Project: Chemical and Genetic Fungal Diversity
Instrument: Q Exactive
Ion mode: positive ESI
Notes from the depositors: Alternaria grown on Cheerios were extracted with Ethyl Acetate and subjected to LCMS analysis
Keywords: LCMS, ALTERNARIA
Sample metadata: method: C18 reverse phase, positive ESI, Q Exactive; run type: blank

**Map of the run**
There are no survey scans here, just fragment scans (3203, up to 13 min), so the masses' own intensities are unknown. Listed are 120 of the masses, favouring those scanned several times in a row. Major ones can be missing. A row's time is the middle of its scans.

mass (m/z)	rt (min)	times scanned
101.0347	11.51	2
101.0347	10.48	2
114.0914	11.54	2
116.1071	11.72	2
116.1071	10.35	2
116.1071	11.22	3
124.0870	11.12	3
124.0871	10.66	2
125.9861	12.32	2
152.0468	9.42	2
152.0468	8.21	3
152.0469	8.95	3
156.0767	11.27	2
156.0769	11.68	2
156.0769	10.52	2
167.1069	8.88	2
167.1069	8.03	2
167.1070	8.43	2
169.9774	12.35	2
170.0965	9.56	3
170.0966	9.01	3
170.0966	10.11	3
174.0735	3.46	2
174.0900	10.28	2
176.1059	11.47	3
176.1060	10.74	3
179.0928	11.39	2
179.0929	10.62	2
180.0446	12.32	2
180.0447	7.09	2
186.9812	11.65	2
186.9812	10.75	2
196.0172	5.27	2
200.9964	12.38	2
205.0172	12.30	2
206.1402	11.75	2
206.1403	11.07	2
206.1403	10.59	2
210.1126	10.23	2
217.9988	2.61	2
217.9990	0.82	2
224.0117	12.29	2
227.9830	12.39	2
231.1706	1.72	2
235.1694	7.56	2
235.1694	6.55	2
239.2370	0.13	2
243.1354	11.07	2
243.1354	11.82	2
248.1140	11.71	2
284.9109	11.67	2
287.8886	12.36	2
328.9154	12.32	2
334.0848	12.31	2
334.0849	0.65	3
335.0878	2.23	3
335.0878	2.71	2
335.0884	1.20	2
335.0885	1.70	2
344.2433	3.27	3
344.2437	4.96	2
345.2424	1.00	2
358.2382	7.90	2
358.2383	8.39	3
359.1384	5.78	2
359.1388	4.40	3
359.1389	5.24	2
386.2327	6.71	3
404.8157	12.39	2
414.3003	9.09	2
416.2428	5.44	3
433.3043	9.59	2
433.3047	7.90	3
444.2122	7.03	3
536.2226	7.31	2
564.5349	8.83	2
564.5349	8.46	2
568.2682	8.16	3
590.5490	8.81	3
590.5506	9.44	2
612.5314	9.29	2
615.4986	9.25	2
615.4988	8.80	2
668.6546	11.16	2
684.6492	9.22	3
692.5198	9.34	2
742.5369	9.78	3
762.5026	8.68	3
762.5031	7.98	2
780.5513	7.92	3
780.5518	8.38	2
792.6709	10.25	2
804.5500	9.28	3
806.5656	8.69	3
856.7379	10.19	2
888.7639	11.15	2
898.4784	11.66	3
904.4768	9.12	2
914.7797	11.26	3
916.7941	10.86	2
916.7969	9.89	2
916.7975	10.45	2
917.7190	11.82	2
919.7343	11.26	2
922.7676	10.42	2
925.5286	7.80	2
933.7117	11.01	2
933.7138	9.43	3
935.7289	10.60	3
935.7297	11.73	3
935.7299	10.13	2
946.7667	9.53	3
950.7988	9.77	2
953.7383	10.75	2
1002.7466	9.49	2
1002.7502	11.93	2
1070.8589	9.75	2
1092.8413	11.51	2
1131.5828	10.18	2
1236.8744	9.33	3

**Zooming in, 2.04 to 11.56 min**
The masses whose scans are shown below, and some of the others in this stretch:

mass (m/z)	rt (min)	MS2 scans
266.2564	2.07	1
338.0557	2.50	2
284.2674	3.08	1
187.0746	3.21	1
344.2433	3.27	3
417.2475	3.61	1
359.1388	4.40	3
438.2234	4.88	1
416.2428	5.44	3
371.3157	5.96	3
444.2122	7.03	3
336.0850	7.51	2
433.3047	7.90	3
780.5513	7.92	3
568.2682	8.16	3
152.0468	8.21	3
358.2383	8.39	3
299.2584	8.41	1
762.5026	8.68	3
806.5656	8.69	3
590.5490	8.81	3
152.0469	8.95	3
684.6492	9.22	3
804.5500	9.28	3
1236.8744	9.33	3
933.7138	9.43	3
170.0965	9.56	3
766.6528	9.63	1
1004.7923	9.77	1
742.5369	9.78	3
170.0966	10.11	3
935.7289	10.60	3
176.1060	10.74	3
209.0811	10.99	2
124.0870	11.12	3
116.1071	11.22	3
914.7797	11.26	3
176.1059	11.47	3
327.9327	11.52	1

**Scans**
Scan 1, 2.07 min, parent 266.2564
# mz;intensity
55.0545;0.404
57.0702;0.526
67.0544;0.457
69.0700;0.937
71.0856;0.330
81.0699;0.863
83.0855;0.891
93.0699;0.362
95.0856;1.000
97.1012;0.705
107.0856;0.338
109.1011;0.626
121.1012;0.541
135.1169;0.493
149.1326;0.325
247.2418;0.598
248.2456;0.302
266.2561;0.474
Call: Likely formula C18H34O2 ([M+H-H2O]+, ion C18H33O+). What was isolated is the M+1 isotope of that ion.

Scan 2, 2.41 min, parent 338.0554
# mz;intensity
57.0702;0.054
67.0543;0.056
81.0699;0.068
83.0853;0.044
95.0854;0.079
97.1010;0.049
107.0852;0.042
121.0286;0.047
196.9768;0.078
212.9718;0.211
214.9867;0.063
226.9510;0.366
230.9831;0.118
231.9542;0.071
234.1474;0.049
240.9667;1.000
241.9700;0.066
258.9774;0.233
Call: Likely inorganic or metal-containing ion.

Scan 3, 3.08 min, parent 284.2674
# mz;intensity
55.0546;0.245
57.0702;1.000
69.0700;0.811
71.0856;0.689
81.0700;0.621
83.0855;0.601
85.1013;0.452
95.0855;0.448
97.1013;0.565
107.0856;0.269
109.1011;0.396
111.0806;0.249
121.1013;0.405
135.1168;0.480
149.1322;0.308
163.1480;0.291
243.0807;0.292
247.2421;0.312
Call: Fragments with one fitting formula: 83.0855 C6H11+, 81.0700 C6H9+, 71.0856 C5H11+, 69.0700 C5H9+, 57.0702 C4H9+, 55.0546 C4H7+.

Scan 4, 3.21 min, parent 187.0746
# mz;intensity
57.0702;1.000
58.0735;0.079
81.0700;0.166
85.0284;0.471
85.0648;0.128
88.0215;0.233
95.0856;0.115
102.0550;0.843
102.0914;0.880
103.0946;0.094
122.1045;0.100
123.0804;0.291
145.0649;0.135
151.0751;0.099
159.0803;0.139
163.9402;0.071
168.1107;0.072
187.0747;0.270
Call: Tentative composition C12H11O2+.

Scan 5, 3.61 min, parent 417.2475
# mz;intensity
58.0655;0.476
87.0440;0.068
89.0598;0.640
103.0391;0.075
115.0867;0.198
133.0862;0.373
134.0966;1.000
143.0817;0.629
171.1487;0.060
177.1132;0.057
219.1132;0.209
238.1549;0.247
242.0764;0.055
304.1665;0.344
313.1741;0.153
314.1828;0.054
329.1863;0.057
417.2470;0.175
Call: Fragments with one fitting formula: 143.0817 C6H11N2O2+, 134.0966 C9H12N+, 133.0862 C6H13O3+, 115.0867 C5H11N2O+, 103.0391 C4H7O3+, 89.0598 C4H9O2+, 87.0440 C4H7O2+, 58.0655 C3H8N+. Commonly read as 133.0862 (polyethylene glycol unit), 89.0598 (polyethylene glycol unit), though other structures fit.

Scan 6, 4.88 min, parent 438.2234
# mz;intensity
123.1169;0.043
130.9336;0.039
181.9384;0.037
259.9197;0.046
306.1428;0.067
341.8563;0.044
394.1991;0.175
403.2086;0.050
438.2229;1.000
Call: Tentative composition C24H33NNaO5+. A better scan would help confirm this.

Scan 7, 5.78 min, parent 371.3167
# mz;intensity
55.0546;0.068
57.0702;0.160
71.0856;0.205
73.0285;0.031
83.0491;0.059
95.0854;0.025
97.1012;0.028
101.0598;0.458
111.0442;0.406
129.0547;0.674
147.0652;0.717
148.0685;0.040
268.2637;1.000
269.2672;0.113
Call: [M+H]+ of C22H42O4, probably Di(2-ethylhexyl) adipate, CCCCC(CC)COC(=O)CCCCC(=O)OCC(CC)CCCC. Class: Fatty Acyls.
Peak assignments:
- 147.0652 = C6H11O4+
- 129.0547 = C6H9O3+
- 111.0442 = C6H7O2+
- 101.0598 = C5H9O2+
- 83.0491 = C5H7O+
- 71.0856 = C5H11+
- 57.0702 = C4H9+ (*CCCC)
- 55.0546 = C4H7+
Structure candidates for C22H42O4 [M+H]+, most likely first:
- 0.84 Di(2-ethylhexyl) adipate, CCCCC(CC)COC(=O)CCCCC(=O)OCC(CC)CCCC
- 0.05 Dioctyl adipate, CCCCCCCCOC(=O)CCCCC(=O)OCCCCCCCC
- 0.11 something else

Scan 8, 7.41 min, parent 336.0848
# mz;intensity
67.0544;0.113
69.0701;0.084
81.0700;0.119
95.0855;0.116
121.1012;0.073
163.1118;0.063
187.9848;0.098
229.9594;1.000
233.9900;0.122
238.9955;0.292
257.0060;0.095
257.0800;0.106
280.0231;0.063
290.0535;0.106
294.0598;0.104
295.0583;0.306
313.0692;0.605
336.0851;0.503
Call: Fragments with one fitting formula: 121.1012 C9H13+, 95.0855 C7H11+, 81.0700 C6H9+, 69.0701 C5H9+, 67.0544 C5H7+.

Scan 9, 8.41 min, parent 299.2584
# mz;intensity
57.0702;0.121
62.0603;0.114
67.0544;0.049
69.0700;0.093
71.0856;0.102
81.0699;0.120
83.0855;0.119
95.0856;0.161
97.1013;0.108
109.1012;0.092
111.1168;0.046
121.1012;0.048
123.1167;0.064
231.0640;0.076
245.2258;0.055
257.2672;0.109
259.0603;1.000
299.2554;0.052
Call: Composition C18H35O3+; not identified further. Much of the strong signal is not assigned to this ion.

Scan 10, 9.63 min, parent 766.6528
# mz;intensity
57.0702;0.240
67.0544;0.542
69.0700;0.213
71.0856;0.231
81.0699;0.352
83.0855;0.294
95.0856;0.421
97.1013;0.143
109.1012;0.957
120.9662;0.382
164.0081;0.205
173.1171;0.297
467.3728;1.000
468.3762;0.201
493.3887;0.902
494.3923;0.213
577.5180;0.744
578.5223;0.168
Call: Tentative composition C46H88NO7+.
Peak assignments:
- 577.5180 = C37H69O4+
- 493.3887 = C30H53O5+
- 467.3728 = C28H51O5+
- 173.1171 = C9H17O3+
- 109.1012 = C8H13+
- 97.1013 = C7H13+
- 95.0856 = C7H11+
- 83.0855 = C6H11+
- 81.0699 = C6H9+
- 71.0856 = C5H11+
- 69.0700 = C5H9+
- 67.0544 = C5H7+
- 57.0702 = C4H9+

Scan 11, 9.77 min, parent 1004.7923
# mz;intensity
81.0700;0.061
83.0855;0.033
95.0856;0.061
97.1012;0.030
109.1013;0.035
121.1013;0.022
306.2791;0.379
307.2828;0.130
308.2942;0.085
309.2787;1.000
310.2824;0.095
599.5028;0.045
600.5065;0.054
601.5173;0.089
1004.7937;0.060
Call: Tentative composition C56H110NO13+.
Peak assignments:
- 1004.7937 = C56H110NO13+ precursor
- 309.2787 = C20H37O2+
- 308.2942 = C20H38NO+
- 306.2791 = C20H36NO+
- 95.0856 = C7H11+
- 81.0700 = C6H9+

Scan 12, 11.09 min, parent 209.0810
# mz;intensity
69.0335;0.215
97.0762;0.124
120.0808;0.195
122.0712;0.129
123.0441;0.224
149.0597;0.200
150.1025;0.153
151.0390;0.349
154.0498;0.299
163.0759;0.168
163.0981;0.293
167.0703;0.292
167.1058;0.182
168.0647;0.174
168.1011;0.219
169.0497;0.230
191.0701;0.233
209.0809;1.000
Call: Neutral losses: H2O to 191.0701, C2H2O to 167.0703, CH2O2 to 163.0759, C2H4O2 to 149.0597. Fragments with one fitting formula: 169.0497 C8H9O4+, 154.0498 C7H8NO3+, 123.0441 C7H7O2+, 97.0762 C5H9N2+, 69.0335 C4H5O+.

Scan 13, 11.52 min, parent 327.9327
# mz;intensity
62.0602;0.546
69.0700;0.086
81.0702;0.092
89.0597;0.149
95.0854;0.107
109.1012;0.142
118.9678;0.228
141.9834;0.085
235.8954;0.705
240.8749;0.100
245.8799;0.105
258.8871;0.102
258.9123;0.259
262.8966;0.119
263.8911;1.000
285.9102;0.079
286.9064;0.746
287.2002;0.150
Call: Likely inorganic or metal-containing ion.

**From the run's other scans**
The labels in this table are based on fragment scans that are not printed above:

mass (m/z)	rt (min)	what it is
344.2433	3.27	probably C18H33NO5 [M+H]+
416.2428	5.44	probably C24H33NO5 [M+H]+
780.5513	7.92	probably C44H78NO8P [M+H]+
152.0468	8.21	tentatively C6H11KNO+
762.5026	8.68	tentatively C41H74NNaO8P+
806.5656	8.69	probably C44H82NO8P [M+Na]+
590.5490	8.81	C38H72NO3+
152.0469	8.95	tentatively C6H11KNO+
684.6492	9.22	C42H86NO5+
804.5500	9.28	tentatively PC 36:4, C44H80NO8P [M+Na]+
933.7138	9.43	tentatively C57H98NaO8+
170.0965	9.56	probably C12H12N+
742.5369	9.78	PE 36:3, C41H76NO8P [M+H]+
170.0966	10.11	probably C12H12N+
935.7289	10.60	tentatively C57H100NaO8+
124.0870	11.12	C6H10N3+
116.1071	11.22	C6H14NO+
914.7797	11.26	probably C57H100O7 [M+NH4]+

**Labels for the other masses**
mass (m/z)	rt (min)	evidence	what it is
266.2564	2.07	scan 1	perhaps an isotope peak of C18H33O+
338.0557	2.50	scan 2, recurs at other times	probably an inorganic or metal-containing ion (perhaps background, or a peak's tail)
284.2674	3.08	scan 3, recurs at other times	not assigned (perhaps background, or a peak's tail)
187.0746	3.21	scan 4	tentatively C12H11O2+
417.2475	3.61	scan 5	not assigned
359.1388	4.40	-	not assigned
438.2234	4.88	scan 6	tentatively C24H33NNaO5+
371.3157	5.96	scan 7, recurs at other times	likely Di(2-ethylhexyl) adipate, C22H42O4 [M+H]+, usually a lab contaminant (perhaps background, or a peak's tail)
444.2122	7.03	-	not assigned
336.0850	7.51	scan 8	not assigned
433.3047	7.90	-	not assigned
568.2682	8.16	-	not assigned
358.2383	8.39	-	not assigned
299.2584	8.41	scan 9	probably C18H35O3+ (the spectrum may be mixed)
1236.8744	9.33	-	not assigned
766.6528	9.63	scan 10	tentatively C46H88NO7+
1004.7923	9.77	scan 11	tentatively C56H110NO13+
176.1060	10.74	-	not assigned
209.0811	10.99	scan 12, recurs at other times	not assigned (perhaps background, or a peak's tail)
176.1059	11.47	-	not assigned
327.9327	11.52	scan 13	probably an inorganic or metal-containing ion